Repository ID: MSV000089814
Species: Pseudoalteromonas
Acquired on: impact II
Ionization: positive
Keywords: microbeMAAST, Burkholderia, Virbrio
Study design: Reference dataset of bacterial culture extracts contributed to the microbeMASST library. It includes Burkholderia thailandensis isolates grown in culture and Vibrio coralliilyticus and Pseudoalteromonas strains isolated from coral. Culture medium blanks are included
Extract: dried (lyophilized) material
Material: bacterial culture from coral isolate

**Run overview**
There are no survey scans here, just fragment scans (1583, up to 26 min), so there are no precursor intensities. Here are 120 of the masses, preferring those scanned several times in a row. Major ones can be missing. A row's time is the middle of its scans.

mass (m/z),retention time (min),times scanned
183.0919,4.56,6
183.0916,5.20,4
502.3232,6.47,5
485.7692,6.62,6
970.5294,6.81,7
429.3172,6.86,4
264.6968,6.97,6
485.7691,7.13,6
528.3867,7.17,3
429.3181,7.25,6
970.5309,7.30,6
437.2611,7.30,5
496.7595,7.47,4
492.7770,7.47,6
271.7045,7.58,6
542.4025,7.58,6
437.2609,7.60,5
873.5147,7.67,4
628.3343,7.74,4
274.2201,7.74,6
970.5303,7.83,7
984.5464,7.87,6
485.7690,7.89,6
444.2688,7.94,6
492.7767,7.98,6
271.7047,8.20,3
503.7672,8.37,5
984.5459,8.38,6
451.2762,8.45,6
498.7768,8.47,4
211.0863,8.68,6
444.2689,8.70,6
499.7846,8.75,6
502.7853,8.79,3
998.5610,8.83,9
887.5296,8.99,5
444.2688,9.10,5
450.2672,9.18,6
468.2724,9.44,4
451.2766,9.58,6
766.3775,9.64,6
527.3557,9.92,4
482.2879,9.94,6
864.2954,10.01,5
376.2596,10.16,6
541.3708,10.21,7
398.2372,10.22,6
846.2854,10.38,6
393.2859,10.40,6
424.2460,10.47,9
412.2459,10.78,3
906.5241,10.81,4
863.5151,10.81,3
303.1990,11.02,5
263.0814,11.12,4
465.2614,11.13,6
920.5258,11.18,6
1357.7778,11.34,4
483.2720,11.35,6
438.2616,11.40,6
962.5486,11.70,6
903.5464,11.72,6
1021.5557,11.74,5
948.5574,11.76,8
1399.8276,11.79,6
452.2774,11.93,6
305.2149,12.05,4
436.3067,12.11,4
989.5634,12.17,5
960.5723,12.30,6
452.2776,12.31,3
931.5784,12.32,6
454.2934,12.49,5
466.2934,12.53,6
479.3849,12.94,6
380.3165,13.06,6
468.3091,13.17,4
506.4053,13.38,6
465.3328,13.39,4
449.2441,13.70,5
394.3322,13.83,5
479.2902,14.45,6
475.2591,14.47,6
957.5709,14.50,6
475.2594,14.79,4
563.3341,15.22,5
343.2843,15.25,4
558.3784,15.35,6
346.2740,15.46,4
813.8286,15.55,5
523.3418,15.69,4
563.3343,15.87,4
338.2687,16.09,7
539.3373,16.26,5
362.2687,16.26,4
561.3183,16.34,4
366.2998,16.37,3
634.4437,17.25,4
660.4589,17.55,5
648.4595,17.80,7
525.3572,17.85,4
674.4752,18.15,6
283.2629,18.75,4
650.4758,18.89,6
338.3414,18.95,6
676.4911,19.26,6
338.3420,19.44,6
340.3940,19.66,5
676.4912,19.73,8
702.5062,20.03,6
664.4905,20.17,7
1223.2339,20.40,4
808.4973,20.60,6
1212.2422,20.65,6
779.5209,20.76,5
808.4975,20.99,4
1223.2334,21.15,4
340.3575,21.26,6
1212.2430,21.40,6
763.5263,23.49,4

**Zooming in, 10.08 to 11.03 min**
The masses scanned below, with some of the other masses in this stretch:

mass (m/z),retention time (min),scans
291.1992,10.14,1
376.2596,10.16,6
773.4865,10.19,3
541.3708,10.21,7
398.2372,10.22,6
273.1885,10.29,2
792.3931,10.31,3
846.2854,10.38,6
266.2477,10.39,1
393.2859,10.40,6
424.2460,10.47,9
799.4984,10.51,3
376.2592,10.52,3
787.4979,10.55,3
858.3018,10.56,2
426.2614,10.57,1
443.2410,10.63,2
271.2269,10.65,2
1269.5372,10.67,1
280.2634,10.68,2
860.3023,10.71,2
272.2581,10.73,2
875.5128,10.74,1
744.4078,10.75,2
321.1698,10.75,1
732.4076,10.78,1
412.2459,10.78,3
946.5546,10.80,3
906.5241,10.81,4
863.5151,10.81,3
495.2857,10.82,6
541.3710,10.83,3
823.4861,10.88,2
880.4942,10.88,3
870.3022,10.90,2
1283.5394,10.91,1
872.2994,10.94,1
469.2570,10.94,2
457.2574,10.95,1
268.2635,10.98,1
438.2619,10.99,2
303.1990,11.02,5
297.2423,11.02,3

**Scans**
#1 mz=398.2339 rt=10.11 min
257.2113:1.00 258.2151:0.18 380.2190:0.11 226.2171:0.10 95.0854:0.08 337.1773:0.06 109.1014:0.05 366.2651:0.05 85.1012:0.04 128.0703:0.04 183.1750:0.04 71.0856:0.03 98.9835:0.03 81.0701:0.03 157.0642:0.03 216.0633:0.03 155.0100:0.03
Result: Candidate ion formulas, none certain: C24H32NO4+, score 0.13. By mass alone: 95.0854 C7H11+.

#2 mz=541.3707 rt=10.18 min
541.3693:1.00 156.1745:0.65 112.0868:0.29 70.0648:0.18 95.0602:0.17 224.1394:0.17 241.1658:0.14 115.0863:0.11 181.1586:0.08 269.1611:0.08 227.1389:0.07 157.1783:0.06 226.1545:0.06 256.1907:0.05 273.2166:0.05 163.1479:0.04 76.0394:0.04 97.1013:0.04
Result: Best ion formula, uncertain: C26H49N6O6+.
Fragment ions: 541.3693 precursor | 273.2166 C14H29N2O3+ | 269.1611 C12H21N4O3+ | 256.1907 C14H26NO3+ | 241.1658 C11H21N4O2+ | 227.1389 C11H19N2O3+ | 226.1545 C11H20N3O2+ | 224.1394 C11H18N3O2+ | 181.1586 C12H21O+ | 163.1479 C12H19+ | 156.1745 C10H22N+ | 115.0863 C5H11N2O+ | 112.0868 C5H10N3+ | 97.1013 C7H13+ | 95.0602 C5H7N2+ | 76.0394 C2H6NO2+ | 70.0648 C4H8N+

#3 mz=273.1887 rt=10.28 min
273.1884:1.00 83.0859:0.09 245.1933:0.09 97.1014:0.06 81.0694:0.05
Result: Best ion formula, uncertain: C15H29O2S+. Another ion of the same compound would help confirm this.
Fragment ions: 273.1884 precursor | 245.1933 C14H29OS+ (CO lost) | 97.1014 C7H13+ | 83.0859 C6H11+ | 81.0694 C6H9+

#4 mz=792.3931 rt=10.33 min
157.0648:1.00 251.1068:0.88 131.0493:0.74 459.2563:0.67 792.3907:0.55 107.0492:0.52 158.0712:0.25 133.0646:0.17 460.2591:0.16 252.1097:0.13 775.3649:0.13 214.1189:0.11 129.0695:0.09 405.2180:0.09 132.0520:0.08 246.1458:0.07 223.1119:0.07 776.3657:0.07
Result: Tentatively Alterochromide B, CCC(C)C1NC(=O)C(CC(N)=O)NC(=O)C(CC(N)=O)NC(=O)C(C(C)C)NC(=O)C(NC(=O)C=CC=CC=CC=CC=Cc2ccc(O)cc2)C(C)OC1=O or a related isomer (C40H53N7O10, [M+H]+). Likely class: Peptidomimetics.
Fragment ions: 792.3907 precursor | 775.3649 C40H51N6O10+ (NH3 lost) | 459.2563 C19H35N6O7+ | 251.1068 C17H15O2+ | 223.1119 C16H15O+ | 214.1189 C9H16N3O3+ | 158.0712 C9H8N3+ | 157.0648 C11H9O+ | 133.0646 C9H9O+ | 131.0493 C9H7O+ | 129.0695 C10H9+ | 107.0492 C7H7O+

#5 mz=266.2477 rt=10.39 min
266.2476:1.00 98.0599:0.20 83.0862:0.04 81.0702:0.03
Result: Ion formula C17H32NO+; adduct and structure open.
Fragment ions: 266.2476 precursor | 98.0599 C5H8NO+ | 83.0862 C6H11+ | 81.0702 C6H9+

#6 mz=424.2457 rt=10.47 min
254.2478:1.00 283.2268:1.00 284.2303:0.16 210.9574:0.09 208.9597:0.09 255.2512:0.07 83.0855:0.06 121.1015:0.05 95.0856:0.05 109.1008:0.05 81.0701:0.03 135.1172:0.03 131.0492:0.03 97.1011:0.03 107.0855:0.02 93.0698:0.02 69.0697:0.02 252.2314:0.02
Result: lysophosphatidylethanolamine; LPE 14:1; C19H38NO7P; [M+H]+.
Fragment ions: 283.2268 C17H31O3+ | 254.2478 C16H32NO+ | 121.1015 C9H13+ | 109.1008 C8H13+ | 95.0856 C7H11+ | 83.0855 C6H11+

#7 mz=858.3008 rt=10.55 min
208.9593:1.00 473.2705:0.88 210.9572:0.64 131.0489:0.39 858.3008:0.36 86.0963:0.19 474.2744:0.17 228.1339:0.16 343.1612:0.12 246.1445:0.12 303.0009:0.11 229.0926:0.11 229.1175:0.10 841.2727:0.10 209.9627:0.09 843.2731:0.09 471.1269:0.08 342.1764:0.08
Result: C39H53BrN7O10+; most likely C39H52BrN7O10 as [M+H]+. No structure assigned.
Ranked candidates for C39H52BrN7O10 [M+H]+: CCC(C)C1NC(=O)C(NC(=O)C=CC=CC=CC=Cc2ccc(O)c(Br)c2)C(C)OC(=O)C(CC(C)C)NC(=O)C(CC(N)=O)NC(=O)C(CC(N)=O)NC1=O (in silico) 0.08 | CCC(C)C1NC(=O)C(NC(=O)C=CC=CC=CC=Cc2ccc(O)c(Br)c2)C(C)OC(=O)C(C(C)CC)NC(=O)C(CC(N)=O)NC(=O)C(CC(N)=O)NC1=O (in silico) 0.06 | not listed 0.86
Fragment ions: 858.3008 precursor | 303.0009 C15H12BrO2+ | 246.1445 C10H20N3O4+ | 229.1175 C10H17N2O4+ | 228.1339 C10H18N3O3+ | 208.9593 C9H6BrO+ | 131.0489 C9H7O+ | 86.0963 C5H12N+

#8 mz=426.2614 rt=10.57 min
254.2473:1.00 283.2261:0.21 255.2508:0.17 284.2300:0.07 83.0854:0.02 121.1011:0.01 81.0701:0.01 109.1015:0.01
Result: C19H41NO7P+; most likely C19H40NO7P as [M+H]+. No structure assigned. Likely class: Glycerophospholipids.
Ranked candidates for C19H40NO7P [M+H]+: GP-NAE 14:0, CCCCCCCCCCCCCC(=O)NCCOP(=O)(O)OCC(O)CO 0.43 | not listed 0.57
Fragment ions: 283.2261 C17H31O3+ | 254.2473 C16H32NO+

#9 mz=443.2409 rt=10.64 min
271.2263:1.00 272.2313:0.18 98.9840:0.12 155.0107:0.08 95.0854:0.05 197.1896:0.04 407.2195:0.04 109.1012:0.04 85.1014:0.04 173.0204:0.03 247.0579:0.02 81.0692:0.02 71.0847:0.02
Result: Likely the lipid LPG 13:0 (C19H39O9P, [M+H]+).
Fragment ions: 407.2195 C19H36O7P+ (2 H2O lost) | 271.2263 C16H31O3+ | 197.1896 C13H25O+ | 155.0107 C3H8O5P+ | 98.9840 H4O4P+ | 95.0854 C7H11+

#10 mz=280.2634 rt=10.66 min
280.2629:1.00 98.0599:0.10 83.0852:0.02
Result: Ion formula C18H34NO+; adduct and structure open. This scan alone may not settle the call.
Ranked candidates for C18H33NO [M+H]+: CCCCCCC=CCCCCCCCC1=NCCO1 (in silico) 0.13 | not listed 0.87
Fragment ions: 280.2629 precursor | 98.0599 C5H8NO+ | 83.0852 C6H11+

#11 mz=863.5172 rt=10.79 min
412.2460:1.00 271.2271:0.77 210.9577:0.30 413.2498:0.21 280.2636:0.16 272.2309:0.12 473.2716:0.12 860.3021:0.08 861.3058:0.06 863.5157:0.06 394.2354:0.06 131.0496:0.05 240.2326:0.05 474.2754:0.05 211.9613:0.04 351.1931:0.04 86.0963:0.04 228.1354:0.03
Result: Best ion formula, uncertain: C39H72N7O14+. What was isolated is the M+1 isotope of that ion.

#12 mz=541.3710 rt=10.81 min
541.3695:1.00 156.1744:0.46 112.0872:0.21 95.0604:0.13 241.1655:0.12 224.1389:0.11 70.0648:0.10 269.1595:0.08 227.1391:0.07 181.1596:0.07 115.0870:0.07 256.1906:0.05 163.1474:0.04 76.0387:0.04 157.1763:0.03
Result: Best ion formula, uncertain: C26H49N6O6+.
Fragment ions: 541.3695 precursor | 256.1906 C14H26NO3+ | 241.1655 C11H21N4O2+ | 227.1391 C11H19N2O3+ | 224.1389 C11H18N3O2+ | 181.1596 C12H21O+ | 163.1474 C12H19+ | 156.1744 C10H22N+ | 115.0870 C5H11N2O+ | 112.0872 C5H10N3+ | 95.0604 C5H7N2+ | 76.0387 C2H6NO2+ | 70.0648 C4H8N+

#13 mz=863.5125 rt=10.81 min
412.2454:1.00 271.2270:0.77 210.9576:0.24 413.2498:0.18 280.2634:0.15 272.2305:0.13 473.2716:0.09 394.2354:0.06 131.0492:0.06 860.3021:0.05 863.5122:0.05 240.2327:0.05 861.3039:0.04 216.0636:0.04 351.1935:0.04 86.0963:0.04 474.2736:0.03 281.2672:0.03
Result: Best ion formula, uncertain: C39H72N7O14+. What was isolated is the M+1 isotope of that ion.

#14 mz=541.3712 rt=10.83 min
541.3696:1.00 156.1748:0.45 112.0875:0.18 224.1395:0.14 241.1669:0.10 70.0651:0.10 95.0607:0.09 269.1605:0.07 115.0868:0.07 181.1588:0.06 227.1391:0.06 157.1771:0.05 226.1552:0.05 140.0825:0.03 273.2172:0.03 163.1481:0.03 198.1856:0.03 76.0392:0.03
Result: Best ion formula, uncertain: C26H49N6O6+.
Fragment ions: 541.3696 precursor | 273.2172 C14H29N2O3+ | 269.1605 C12H21N4O3+ | 227.1391 C11H19N2O3+ | 226.1552 C11H20N3O2+ | 224.1395 C11H18N3O2+ | 198.1856 C12H24NO+ | 181.1588 C12H21O+ | 163.1481 C12H19+ | 156.1748 C10H22N+ | 140.0825 C6H10N3O+ | 115.0868 C5H11N2O+ | 112.0875 C5H10N3+ | 95.0607 C5H7N2+ | 76.0392 C2H6NO2+ | 70.0651 C4H8N+

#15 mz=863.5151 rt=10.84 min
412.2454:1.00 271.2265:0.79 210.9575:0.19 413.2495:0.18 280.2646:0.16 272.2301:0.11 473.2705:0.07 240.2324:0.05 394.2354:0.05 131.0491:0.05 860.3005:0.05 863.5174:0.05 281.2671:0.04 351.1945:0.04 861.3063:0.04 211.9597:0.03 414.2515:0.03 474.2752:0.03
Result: Best ion formula, uncertain: C39H72N7O14+. What was isolated is the M+1 isotope of that ion.

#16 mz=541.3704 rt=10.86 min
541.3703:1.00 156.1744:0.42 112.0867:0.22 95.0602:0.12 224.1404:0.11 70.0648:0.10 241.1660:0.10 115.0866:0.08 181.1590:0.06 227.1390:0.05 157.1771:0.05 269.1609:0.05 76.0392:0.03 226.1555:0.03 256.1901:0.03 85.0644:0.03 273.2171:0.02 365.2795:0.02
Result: Best ion formula, uncertain: C26H49N6O6+.
Fragment ions: 541.3703 precursor | 365.2795 C21H37N2O3+ | 273.2171 C14H29N2O3+ | 269.1609 C12H21N4O3+ | 256.1901 C14H26NO3+ | 241.1660 C11H21N4O2+ | 227.1390 C11H19N2O3+ | 226.1555 C11H20N3O2+ | 224.1404 C13H20O3+• | 181.1590 C12H21O+ | 156.1744 C10H22N+ | 115.0866 C5H11N2O+ | 112.0867 C5H10N3+ | 95.0602 C5H7N2+ | 85.0644 C5H9O+ | 76.0392 C2H6NO2+ | 70.0648 C4H8N+

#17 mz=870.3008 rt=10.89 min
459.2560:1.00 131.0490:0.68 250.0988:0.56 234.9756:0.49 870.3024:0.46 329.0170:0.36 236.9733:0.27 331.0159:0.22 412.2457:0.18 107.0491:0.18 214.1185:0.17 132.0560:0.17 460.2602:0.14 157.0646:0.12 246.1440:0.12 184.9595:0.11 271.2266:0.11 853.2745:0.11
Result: Tentatively Bromoalterochromide B', CC(C)CC1NC(=O)C(CC(N)=O)NC(=O)C(CC(N)=O)NC(=O)C(C(C)C)NC(=O)C(NC(=O)C=CC=CC=CC=CC=Cc2ccc(O)c(Br)c2)C(C)OC1=O or a related isomer (C40H52BrN7O10, [M+H]+). Likely class: Peptidomimetics.
Fragment ions: 870.3024 precursor | 853.2745 C40H50BrN6O10+ (NH3 lost) | 329.0170 C17H14BrO2+ | 271.2266 C16H31O3+ | 250.0988 C17H14O2+• | 246.1440 C10H20N3O4+ | 234.9756 C11H8BrO+ | 214.1185 C9H16N3O3+ | 184.9595 C7H6BrO+ | 157.0646 C11H9O+ | 132.0560 C7H6N3+ | 131.0490 C9H7O+ | 107.0491 C7H7O+

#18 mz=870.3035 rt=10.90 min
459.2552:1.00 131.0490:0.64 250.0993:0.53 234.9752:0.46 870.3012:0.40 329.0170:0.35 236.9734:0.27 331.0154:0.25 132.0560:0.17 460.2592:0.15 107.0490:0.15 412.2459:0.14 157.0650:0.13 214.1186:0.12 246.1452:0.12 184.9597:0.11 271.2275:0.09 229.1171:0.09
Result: Tentatively Bromoalterochromide B', CC(C)CC1NC(=O)C(CC(N)=O)NC(=O)C(CC(N)=O)NC(=O)C(C(C)C)NC(=O)C(NC(=O)C=CC=CC=CC=CC=Cc2ccc(O)c(Br)c2)C(C)OC1=O or a related isomer (C40H52BrN7O10, [M+H]+). Likely class: Peptidomimetics.
Fragment ions: 870.3012 precursor | 412.2459 C21H30N7O2+ | 329.0170 C17H14BrO2+ | 271.2275 C16H31O3+ | 250.0993 C17H14O2+• | 234.9752 C11H8BrO+ | 214.1186 C9H16N3O3+ | 184.9597 C7H6BrO+ | 157.0650 C11H9O+ | 132.0560 C7H6N3+ | 131.0490 C9H7O+ | 107.0490 C7H7O+

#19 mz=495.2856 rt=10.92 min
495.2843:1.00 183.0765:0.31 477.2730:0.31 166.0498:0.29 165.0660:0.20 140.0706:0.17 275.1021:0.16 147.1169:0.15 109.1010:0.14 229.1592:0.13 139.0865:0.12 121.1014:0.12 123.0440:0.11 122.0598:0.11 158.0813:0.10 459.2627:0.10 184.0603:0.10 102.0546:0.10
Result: C29H39N2O5+; most likely C29H38N2O5 as [M+H]+. No structure assigned.
Ranked candidates for C29H38N2O5 [M+H]+: Ikarugamycin epoxide, CCC1C(C)CC2C3CC4C=CC(O)=C5C(=O)NC(CCCNC(=O)C=CCC4C3C3OC3C12)C5=O 0.13 | Xanthobaccin C, CCC1CC2CC3C4CC=CC(=O)NCCCC5NC(=O)C(=C5O)C(=O)C=CC4CC(=O)C3C2C1C 0.13 | not listed 0.74
Fragment ions: 495.2843 precursor | 477.2730 C29H37N2O4+ (H2O lost) | 459.2627 C29H35N2O3+ (2 H2O lost) | 275.1021 C14H15N2O4+ | 229.1592 C16H21O+ | 184.0603 C8H10NO4+ | 183.0765 C8H11N2O3+ | 166.0498 C8H8NO3+ | 165.0660 C8H9N2O2+ | 158.0813 C7H12NO3+ | 147.1169 C11H15+ | 140.0706 C7H10NO2+ | 139.0865 C7H11N2O+ | 123.0440 C7H7O2+ | 122.0598 C7H8NO+ | 121.1014 C9H13+ | 109.1010 C8H13+ | 102.0546 C4H8NO2+

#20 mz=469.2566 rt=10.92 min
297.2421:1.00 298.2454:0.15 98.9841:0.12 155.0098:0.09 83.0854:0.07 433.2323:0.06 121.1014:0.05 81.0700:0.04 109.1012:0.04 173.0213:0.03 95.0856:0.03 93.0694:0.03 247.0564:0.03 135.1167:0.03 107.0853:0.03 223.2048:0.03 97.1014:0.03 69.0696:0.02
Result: C21H42O9P+; most likely C21H41O9P as [M+H]+. No structure assigned. Likely class: Glycerophospholipids.
Fragment ions: 297.2421 C18H33O3+ | 155.0098 C3H8O5P+ | 121.1014 C9H13+ | 98.9841 H4O4P+ | 83.0854 C6H11+

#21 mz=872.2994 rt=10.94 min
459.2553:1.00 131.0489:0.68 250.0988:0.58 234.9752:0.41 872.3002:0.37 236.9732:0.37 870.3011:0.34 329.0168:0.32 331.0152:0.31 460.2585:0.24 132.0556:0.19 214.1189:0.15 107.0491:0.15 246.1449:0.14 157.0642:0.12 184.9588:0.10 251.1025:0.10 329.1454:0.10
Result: By mass alone: 132.0556 C7H6N3+, 107.0491 C7H7O+.

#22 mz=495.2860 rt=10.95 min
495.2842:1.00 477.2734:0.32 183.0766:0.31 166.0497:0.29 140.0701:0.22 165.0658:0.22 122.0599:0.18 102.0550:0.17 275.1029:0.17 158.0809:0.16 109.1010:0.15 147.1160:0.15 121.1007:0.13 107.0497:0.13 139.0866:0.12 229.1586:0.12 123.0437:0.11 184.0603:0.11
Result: C29H39N2O5+; most likely C29H38N2O5 as [M+H]+. No structure assigned.
Ranked candidates for C29H38N2O5 [M+H]+: Ikarugamycin epoxide, CCC1C(C)CC2C3CC4C=CC(O)=C5C(=O)NC(CCCNC(=O)C=CCC4C3C3OC3C12)C5=O 0.11 | Xanthobaccin C, CCC1CC2CC3C4CC=CC(=O)NCCCC5NC(=O)C(=C5O)C(=O)C=CC4CC(=O)C3C2C1C 0.06 | not listed 0.83
Fragment ions: 495.2842 precursor | 477.2734 C29H37N2O4+ (H2O lost) | 275.1029 C14H15N2O4+ | 229.1586 C16H21O+ | 184.0603 C8H10NO4+ | 183.0766 C8H11N2O3+ | 166.0497 C8H8NO3+ | 165.0658 C8H9N2O2+ | 158.0809 C7H12NO3+ | 147.1160 C11H15+ | 140.0701 C7H10NO2+ | 139.0866 C7H11N2O+ | 123.0437 C7H7O2+ | 122.0599 C7H8NO+ | 121.1007 C9H13+ | 109.1010 C8H13+ | 107.0497 C7H7O+ | 102.0550 C4H8NO2+

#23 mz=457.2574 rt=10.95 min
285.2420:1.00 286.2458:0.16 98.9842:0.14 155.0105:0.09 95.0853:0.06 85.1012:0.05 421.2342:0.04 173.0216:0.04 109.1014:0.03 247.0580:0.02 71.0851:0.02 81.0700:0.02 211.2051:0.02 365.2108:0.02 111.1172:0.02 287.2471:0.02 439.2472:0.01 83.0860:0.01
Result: Tentatively the lipid LPG 14:0 (C20H41O9P, [M+H]+).
Fragment ions: 421.2342 C20H38O7P+ (2 H2O lost) | 285.2420 C17H33O3+ | 155.0105 C3H8O5P+ | 98.9842 H4O4P+ | 95.0853 C7H11+ | 85.1012 C6H13+

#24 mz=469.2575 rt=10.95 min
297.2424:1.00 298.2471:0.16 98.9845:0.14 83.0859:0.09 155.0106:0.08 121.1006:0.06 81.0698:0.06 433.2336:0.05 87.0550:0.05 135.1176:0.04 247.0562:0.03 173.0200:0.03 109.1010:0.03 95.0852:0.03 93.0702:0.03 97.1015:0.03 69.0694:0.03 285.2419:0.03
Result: C21H42O9P+; most likely C21H41O9P as [M+H]+. No structure assigned.
Fragment ions: 433.2336 C21H38O7P+ (2 H2O lost) | 297.2424 C18H33O3+ | 155.0106 C3H8O5P+ | 121.1006 C9H13+ | 98.9845 H4O4P+ | 83.0859 C6H11+ | 81.0698 C6H9+

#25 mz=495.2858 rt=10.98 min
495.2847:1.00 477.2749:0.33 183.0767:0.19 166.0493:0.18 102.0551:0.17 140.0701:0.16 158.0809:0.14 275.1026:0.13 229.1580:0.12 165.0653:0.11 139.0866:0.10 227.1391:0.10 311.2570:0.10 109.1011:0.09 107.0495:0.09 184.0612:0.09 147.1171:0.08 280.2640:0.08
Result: Best ion formula, uncertain: C29H39N2O5+.
Ranked candidates for C29H38N2O5 [M+H]+: Ikarugamycin epoxide, CCC1C(C)CC2C3CC4C=CC(O)=C5C(=O)NC(CCCNC(=O)C=CCC4C3C3OC3C12)C5=O 0.21 | Butremycin, CCC1C(C)CC2C1C=CC1C3CC=CC(=O)NCCC(O)C4NC(=O)C(=C(O)C=CC3CC12)C4=O 0.04 | not listed 0.75
Fragment ions: 495.2847 precursor | 477.2749 C29H37N2O4+ (H2O lost) | 275.1026 C14H15N2O4+ | 229.1580 C16H21O+ | 227.1391 C11H19N2O3+ | 184.0612 C8H10NO4+ | 183.0767 C8H11N2O3+ | 166.0493 C8H8NO3+ | 165.0653 C8H9N2O2+ | 158.0809 C7H12NO3+ | 147.1171 C11H15+ | 140.0701 C7H10NO2+ | 139.0866 C7H11N2O+ | 109.1011 C8H13+ | 107.0495 C7H7O+ | 102.0551 C4H8NO2+

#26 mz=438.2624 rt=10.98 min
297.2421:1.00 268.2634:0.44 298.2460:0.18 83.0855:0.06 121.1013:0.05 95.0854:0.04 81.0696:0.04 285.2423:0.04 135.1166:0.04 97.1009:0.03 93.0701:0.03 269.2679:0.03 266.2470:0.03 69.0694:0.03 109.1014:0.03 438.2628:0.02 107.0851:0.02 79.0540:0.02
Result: Fragments are those of a lysophosphatidylethanolamine. Mass fits LPE 15:1, C20H40NO7P, as [M+H]+.
Fragment ions: 438.2628 precursor | 297.2421 C18H33O3+ | 285.2423 C17H33O3+ | 268.2634 C17H34NO+ | 121.1013 C9H13+ | 95.0854 C7H11+ | 83.0855 C6H11+ | 81.0696 C6H9+

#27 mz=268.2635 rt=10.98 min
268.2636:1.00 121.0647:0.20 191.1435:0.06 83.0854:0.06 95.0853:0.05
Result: Best ion formula, uncertain: C17H34NO+.

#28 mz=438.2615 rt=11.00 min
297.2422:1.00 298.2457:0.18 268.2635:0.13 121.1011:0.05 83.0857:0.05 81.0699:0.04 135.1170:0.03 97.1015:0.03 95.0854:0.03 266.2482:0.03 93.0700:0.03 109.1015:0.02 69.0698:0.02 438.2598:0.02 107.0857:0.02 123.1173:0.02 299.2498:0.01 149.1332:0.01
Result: Fragments are those of a lysophosphatidylethanolamine. Mass fits LPE 15:1, C20H40NO7P, as [M+H]+.
Fragment ions: 438.2598 precursor | 297.2422 C18H33O3+ | 268.2635 C17H34NO+ | 121.1011 C9H13+ | 83.0857 C6H11+

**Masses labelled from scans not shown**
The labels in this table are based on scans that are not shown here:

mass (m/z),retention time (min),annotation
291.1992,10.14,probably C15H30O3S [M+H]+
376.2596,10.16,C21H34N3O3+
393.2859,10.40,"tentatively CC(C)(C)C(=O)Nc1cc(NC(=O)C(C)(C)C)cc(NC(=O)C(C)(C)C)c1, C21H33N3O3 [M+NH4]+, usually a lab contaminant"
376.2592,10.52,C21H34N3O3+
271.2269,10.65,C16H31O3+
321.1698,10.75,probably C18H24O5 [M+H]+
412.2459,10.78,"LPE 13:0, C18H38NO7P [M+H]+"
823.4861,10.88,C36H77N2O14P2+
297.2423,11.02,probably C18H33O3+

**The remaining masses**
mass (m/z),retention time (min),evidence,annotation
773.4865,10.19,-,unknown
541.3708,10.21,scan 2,tentatively C26H49N6O6+
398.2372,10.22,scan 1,unknown
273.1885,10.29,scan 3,tentatively C15H29O2S+
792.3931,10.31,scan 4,"tentatively Alterochromide B or an isomer, C40H53N7O10 [M+H]+"
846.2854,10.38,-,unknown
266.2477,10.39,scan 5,C17H32NO+
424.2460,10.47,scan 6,"LPE 14:1, C19H38NO7P [M+H]+"
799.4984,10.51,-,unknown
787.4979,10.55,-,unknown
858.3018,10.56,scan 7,probably C39H52BrN7O10 [M+H]+
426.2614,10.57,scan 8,probably C19H40NO7P [M+H]+
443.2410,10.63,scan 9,"likely LPG 13:0, C19H39O9P [M+H]+, often an added standard"
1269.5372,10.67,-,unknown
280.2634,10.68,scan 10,probably C18H34NO+
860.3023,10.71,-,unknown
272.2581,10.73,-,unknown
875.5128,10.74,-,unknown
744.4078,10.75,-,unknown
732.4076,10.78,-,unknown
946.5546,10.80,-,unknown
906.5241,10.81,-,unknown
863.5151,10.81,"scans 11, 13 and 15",perhaps an isotope peak of C39H72N7O14+
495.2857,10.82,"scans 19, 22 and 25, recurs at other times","probably C29H38N2O5 [M+H]+ (perhaps background, or a peak's tail)"
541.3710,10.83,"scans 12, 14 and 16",tentatively C26H49N6O6+
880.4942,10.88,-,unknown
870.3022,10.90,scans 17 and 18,"tentatively Bromoalterochromide B' or an isomer, C40H52BrN7O10 [M+H]+"
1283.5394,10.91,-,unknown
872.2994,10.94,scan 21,unknown
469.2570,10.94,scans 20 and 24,probably C21H41O9P [M+H]+
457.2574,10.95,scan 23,"tentatively LPG 14:0, C20H41O9P [M+H]+"
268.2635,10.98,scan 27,tentatively C17H34NO+
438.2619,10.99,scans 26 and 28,"LPE 15:1, C20H40NO7P [M+H]+"
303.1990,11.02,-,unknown